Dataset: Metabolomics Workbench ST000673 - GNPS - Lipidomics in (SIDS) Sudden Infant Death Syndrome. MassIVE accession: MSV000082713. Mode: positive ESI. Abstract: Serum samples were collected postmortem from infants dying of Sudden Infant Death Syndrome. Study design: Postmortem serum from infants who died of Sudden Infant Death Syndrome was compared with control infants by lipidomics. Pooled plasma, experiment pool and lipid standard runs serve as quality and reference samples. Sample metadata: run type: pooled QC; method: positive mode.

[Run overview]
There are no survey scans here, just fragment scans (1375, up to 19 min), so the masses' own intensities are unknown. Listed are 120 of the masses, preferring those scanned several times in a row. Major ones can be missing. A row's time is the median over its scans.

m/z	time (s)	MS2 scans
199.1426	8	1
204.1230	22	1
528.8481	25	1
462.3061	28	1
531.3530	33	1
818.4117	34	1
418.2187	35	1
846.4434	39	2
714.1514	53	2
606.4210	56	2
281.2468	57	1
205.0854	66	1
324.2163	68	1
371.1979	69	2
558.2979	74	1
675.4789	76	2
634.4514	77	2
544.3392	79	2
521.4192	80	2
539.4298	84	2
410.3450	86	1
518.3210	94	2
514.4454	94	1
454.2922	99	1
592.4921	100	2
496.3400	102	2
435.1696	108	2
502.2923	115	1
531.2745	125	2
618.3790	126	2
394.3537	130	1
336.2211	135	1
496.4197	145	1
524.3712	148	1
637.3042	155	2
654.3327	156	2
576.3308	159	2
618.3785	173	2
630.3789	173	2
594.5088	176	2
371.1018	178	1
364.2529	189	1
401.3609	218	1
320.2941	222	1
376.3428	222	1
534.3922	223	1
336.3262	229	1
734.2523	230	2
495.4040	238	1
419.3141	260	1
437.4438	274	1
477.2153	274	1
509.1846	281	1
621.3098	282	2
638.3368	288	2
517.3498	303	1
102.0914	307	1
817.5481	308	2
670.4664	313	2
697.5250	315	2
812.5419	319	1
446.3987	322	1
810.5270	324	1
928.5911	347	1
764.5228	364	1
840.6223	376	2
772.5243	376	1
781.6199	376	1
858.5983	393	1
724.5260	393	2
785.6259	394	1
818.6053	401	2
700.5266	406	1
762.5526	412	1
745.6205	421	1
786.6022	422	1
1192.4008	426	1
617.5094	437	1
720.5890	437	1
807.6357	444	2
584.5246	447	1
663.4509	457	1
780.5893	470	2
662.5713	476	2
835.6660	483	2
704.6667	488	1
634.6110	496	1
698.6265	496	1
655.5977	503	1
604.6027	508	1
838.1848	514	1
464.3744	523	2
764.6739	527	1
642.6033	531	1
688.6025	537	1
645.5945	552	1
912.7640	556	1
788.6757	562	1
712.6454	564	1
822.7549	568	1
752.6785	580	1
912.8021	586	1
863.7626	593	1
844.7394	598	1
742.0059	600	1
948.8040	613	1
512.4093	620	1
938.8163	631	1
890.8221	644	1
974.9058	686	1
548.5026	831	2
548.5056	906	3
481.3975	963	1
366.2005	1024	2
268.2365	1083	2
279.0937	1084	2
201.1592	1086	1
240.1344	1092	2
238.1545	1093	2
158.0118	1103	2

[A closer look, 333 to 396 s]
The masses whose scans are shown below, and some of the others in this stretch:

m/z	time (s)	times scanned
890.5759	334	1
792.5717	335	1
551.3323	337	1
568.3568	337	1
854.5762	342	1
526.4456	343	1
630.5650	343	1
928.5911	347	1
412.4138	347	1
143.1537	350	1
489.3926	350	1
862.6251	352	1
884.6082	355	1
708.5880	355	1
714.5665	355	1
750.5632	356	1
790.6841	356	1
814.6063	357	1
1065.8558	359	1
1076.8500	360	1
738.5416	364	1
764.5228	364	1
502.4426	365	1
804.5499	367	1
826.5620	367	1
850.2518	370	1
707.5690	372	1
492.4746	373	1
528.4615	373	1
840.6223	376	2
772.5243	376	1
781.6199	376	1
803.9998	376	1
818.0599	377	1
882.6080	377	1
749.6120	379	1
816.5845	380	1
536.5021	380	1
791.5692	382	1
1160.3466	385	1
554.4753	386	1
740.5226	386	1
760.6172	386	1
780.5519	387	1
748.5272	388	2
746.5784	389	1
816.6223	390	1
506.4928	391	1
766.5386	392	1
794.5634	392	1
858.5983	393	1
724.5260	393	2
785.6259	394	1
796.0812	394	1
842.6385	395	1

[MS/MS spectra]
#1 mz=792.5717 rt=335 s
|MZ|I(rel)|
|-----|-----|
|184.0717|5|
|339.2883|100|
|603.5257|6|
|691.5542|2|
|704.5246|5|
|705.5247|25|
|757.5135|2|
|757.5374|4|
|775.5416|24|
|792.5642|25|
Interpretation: Likely formula C42H79O10P ([M+NH4]+, ion C42H83NO10P+). Likely class: Glycerophospholipids.
Peak formulas, by exact mass: 339.2883 = C21H39O3+; 704.5246 = C38H75NO8P+ (loss of C4H8O2)

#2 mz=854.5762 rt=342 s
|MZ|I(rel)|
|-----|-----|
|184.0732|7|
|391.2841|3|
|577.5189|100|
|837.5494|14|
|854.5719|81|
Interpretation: Fragments are those of a phosphatidylinositol. Mass fits PI 34:1, C43H81O13P, as [M+NH4]+.
Peak formulas, by exact mass: 577.5189 = C37H69O4+; 837.5494 = C43H82O13P+ (loss of NH3); 854.5719 = C43H85NO13P+ precursor

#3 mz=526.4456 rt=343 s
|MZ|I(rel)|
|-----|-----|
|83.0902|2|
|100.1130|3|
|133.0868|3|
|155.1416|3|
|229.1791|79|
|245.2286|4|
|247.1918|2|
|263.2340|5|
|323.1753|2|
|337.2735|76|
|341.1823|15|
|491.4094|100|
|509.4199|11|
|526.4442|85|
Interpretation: Level 3: DG 10:0_18:2 | C31H56O5 | [M+NH4]+.
Peak formulas, by exact mass: 229.1791 = C13H25O3+; 337.2735 = C21H37O3+; 491.4094 = C31H55O4+ (loss of H2O + NH3); 509.4199 = C31H57O5+ (loss of NH3); 526.4442 = C31H60NO5+ precursor

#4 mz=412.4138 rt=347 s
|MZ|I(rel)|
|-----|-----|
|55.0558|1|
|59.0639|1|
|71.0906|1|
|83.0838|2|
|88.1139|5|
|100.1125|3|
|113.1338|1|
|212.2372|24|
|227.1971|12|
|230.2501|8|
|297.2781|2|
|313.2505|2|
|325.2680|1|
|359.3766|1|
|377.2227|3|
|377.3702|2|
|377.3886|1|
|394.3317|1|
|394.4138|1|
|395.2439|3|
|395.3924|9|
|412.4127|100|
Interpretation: Best ion formula, uncertain: C26H54NO2+. A better scan would help confirm this.

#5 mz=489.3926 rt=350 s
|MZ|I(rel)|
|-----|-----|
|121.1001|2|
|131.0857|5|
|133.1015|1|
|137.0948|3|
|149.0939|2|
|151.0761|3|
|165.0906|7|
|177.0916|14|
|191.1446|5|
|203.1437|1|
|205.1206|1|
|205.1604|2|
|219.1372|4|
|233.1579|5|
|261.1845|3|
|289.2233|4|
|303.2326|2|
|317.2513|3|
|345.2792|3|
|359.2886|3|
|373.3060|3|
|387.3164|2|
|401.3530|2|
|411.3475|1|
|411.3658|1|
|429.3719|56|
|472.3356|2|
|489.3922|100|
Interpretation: Ion formula C31H53O4+; adduct and structure open.
Peak formulas, by exact mass: 131.0857 = C10H11+; 151.0761 = C9H11O2+; 165.0906 = C10H13O2+; 177.0916 = C11H13O2+; 219.1372 = C14H19O2+; 261.1845 = C17H25O2+; 345.2792 = C23H37O2+; 429.3719 = C29H49O2+ (loss of C2H4O2); 489.3922 = C31H53O4+ precursor

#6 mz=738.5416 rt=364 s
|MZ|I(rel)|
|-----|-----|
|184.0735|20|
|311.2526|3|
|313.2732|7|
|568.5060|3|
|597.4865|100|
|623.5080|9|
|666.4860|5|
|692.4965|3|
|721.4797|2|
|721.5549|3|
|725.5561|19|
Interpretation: Likely formula C42H76NO7P ([M+H]+, ion C42H77NO7P+).
Peak formulas, by exact mass: 184.0735 = C5H15NO4P+; 313.2732 = C19H37O3+; 666.4860 = C38H69NO6P+ (loss of C4H8O)

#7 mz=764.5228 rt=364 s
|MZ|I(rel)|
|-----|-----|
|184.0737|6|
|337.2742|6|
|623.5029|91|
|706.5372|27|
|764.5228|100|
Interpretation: Ion formula C43H75NO8P+; adduct and structure open. Likely class: Glycerophospholipids.
Peak formulas, by exact mass: 184.0737 = C5H15NO4P+; 337.2742 = C21H37O3+; 623.5029 = C41H67O4+; 764.5228 = C43H75NO8P+ precursor

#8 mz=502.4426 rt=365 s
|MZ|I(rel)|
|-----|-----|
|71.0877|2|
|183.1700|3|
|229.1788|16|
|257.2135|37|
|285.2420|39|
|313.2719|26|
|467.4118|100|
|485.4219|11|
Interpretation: Ion formula C29H60NO5+; adduct and structure open. Likely class: Glycerolipids.
Peak formulas, by exact mass: 229.1788 = C13H25O3+; 257.2135 = C18H27N+•; 285.2420 = C17H33O3+; 467.4118 = C29H55O4+ (loss of H2O + NH3); 485.4219 = C29H57O5+ (loss of NH3)

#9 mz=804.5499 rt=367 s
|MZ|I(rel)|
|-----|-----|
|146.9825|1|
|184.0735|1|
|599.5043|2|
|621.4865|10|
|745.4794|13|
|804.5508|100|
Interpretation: Likely formula C44H80NO8P ([M+Na]+, ion C44H80NNaO8P+). Likely class: Glycerophospholipids.
Peak formulas, by exact mass: 146.9825 = C2H5NaO4P+; 745.4794 = C41H71NaO8P+ (loss of C3H9N); 804.5508 = C44H80NNaO8P+ precursor

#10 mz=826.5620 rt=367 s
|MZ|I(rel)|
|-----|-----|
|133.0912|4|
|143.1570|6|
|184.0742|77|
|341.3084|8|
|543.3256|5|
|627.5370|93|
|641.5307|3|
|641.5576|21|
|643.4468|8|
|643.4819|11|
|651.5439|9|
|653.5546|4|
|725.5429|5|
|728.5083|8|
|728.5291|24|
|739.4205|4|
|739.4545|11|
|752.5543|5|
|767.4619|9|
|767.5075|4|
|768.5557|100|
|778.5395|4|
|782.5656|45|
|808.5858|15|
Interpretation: Likely formula C45H80NO10P ([M+H]+, ion C45H81NO10P+). Likely class: Glycerophospholipids.
Peak formulas, by exact mass: 184.0742 = C5H15NO4P+; 627.5370 = C41H71O4+; 739.4545 = C40H68O10P+ (loss of C5H13N); 768.5557 = C43H79NO8P+ (loss of C2H2O2); 782.5656 = C44H81NO8P+ (loss of CO2)

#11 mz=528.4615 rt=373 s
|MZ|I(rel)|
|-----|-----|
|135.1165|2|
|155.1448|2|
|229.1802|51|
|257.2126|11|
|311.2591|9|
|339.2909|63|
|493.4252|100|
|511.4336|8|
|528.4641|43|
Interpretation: Fragments are those of a diacylglycerol. Mass fits DG 10:0_18:1, C31H58O5, as [M+NH4]+.
Peak formulas, by exact mass: 229.1802 = C13H25O3+; 257.2126 = C15H29O3+; 311.2591 = C19H35O3+; 339.2909 = C21H39O3+; 493.4252 = C31H57O4+ (loss of H2O + NH3); 511.4336 = C31H59O5+ (loss of NH3); 528.4641 = C31H62NO5+ precursor

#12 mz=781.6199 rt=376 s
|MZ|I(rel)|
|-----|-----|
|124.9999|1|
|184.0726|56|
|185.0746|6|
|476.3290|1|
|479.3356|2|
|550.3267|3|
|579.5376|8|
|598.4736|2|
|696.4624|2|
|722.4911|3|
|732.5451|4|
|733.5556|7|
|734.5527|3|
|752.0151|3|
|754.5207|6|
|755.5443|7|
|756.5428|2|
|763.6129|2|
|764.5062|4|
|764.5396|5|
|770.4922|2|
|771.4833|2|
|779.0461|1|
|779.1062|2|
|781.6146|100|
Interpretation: Probably SM 40:4;O2, C45H85N2O6P, as [M+H]+. A better scan would help confirm this.
Peak formulas, by exact mass: 184.0726 = C5H15NO4P+; 781.6146 = C45H86N2O6P+ precursor

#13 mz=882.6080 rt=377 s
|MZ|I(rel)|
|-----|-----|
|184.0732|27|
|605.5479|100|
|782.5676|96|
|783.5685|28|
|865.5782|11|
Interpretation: Formula only (level 4): ion C45H89NO13P+; adduct uncertain.
Peak formulas, by exact mass: 184.0732 = C5H15NO4P+; 605.5479 = C39H73O4+; 865.5782 = C45H86O13P+ (loss of NH3)

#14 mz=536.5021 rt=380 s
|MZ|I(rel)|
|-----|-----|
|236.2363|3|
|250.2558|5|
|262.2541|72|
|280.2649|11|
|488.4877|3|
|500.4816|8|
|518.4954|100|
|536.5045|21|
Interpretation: Likely formula C34H65NO3 ([M+H]+, ion C34H66NO3+).
Peak formulas, by exact mass: 262.2541 = C18H32N+; 280.2649 = C18H34NO+; 500.4816 = C34H62NO+ (loss of 2 H2O); 518.4954 = C34H64NO2+ (loss of H2O); 536.5045 = C34H66NO3+ precursor

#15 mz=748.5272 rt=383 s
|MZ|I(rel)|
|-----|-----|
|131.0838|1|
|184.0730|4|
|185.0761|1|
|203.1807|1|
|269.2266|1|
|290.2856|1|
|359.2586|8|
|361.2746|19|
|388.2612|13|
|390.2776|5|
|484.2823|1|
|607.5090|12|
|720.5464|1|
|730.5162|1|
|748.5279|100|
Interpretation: Ion formula C43H75NO7P+; adduct and structure open.
Peak formulas, by exact mass: 184.0730 = C5H15NO4P+; 203.1807 = C15H23+; 269.2266 = C20H29+; 359.2586 = C23H35O3+; 361.2746 = C23H37O3+; 388.2612 = C20H39NO4P+; 484.2823 = C25H43NO6P+; 607.5090 = C41H67O3+; 730.5162 = C43H73NO6P+ (loss of H2O); 748.5279 = C43H75NO7P+ precursor

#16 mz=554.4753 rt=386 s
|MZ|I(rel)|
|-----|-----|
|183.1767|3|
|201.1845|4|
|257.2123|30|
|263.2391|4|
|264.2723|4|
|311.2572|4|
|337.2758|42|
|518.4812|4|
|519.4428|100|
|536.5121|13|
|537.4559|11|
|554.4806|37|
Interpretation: The fragments point to diacylglycerol: DG 12:0_18:2, C33H60O5, [M+NH4]+.
Peak formulas, by exact mass: 257.2123 = C15H29O3+; 311.2572 = C19H35O3+; 337.2758 = C21H37O3+; 519.4428 = C33H59O4+ (loss of H2O + NH3); 554.4806 = C33H64NO5+ precursor

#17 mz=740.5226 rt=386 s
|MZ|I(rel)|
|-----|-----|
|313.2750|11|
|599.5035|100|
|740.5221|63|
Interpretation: Ion formula C41H75NO8P+; adduct and structure open. Likely class: Glycerophospholipids.
Peak formulas, by exact mass: 313.2750 = C19H37O3+; 599.5035 = C39H67O4+; 740.5221 = C41H75NO8P+ precursor

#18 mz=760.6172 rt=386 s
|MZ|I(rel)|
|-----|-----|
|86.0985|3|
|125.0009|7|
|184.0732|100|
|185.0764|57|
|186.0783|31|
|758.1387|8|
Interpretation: Lipid: PC O-35:1 (C43H86NO7P, [M+H]+).
Peak formulas, by exact mass: 125.0009 = C2H6O4P+; 184.0732 = C5H15NO4P+

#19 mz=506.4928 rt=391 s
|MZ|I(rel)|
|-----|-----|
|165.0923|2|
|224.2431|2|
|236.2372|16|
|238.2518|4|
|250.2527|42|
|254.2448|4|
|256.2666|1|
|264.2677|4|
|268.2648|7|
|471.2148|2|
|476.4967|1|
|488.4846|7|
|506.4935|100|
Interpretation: Ion formula C33H64NO2+; adduct and structure open. Likely class: Sphingolipids.
Peak formulas, by exact mass: 236.2372 = C16H30N+; 238.2518 = C16H32N+; 250.2527 = C17H32N+; 264.2677 = C18H34N+; 268.2648 = C17H34NO+; 488.4846 = C33H62NO+ (loss of H2O); 506.4935 = C33H64NO2+ precursor

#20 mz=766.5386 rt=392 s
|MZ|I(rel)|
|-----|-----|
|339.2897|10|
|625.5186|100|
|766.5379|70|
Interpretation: [M+H]+ of PE 38:5, C43H76NO8P (rule-based lipid annotation).
Peak formulas, by exact mass: 339.2897 = C21H39O3+; 625.5186 = C41H69O4+; 766.5379 = C43H77NO8P+ precursor

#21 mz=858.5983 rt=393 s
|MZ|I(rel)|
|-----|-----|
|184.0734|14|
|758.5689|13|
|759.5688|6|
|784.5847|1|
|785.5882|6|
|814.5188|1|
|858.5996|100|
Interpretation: Lipid: PC 42:8 (C50H84NO8P, [M+H]+).
Peak formulas, by exact mass: 184.0734 = C5H15NO4P+; 759.5688 = C46H80O6P+ (loss of C4H5NO2); 785.5882 = C48H82O6P+ (loss of C2H3NO2); 858.5996 = C50H85NO8P+ precursor

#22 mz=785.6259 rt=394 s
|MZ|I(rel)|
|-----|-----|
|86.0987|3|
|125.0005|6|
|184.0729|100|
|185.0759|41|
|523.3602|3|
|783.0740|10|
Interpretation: Best ion formula, uncertain: C45H87NO7P+.

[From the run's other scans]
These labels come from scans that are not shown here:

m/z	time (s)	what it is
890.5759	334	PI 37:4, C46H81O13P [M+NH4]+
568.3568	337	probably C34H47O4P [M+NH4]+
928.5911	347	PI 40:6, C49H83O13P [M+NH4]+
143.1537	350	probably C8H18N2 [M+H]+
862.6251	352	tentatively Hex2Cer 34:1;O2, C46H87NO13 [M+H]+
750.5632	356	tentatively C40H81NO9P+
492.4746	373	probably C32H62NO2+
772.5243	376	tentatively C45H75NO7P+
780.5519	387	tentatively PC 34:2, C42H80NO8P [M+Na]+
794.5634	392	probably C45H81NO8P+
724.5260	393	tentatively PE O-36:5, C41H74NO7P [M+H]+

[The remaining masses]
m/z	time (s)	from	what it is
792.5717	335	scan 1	probably C42H79O10P [M+NH4]+
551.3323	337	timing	probably [M+H]+ of the molecule that gives 568.3568 (C34H47O4P)
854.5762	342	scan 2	PI 34:1, C43H81O13P [M+NH4]+
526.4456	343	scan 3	DG 10:0_18:2, C31H56O5 [M+NH4]+
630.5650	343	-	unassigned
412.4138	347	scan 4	tentatively C26H54NO2+
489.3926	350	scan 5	C31H53O4+
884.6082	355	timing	probably [M+Na]+ of the molecule that gives 862.6251 (tentatively Hex2Cer 34:1;O2)
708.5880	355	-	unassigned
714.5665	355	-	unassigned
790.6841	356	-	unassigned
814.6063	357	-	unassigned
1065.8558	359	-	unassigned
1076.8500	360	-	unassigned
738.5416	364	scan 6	probably C42H76NO7P [M+H]+
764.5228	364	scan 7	C43H75NO8P+
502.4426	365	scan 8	C29H60NO5+
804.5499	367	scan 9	probably C44H80NO8P [M+Na]+
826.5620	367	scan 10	probably C45H80NO10P [M+H]+
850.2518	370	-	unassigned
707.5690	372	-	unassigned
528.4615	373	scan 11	DG 10:0_18:1, C31H58O5 [M+NH4]+
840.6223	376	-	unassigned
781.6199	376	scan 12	likely SM 40:4;O2, C45H85N2O6P [M+H]+
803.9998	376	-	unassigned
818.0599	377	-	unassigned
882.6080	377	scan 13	C45H89NO13P+
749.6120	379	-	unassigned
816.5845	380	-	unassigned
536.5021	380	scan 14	probably C34H65NO3 [M+H]+
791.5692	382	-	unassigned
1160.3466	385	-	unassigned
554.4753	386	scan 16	DG 12:0_18:2, C33H60O5 [M+NH4]+
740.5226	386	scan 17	C41H75NO8P+
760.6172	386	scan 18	PC O-35:1, C43H86NO7P [M+H]+
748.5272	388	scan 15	C43H75NO7P+
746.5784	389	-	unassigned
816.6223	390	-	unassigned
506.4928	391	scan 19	C33H64NO2+
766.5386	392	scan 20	PE 38:5, C43H76NO8P [M+H]+
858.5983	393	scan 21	PC 42:8, C50H84NO8P [M+H]+
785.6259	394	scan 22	perhaps an isotope peak of C45H87NO7P+
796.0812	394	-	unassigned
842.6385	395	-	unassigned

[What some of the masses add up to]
- At 337 s, 2 masses probably come from one molecule, C34H47O4P: 568.3568 [M+NH4]+ and 551.3323 [M+H]+.
- At 352 s, 2 masses probably come from one molecule, tentatively Hex2Cer 34:1;O2 (C46H87NO13): 862.6251 [M+H]+ and 884.6082 [M+Na]+.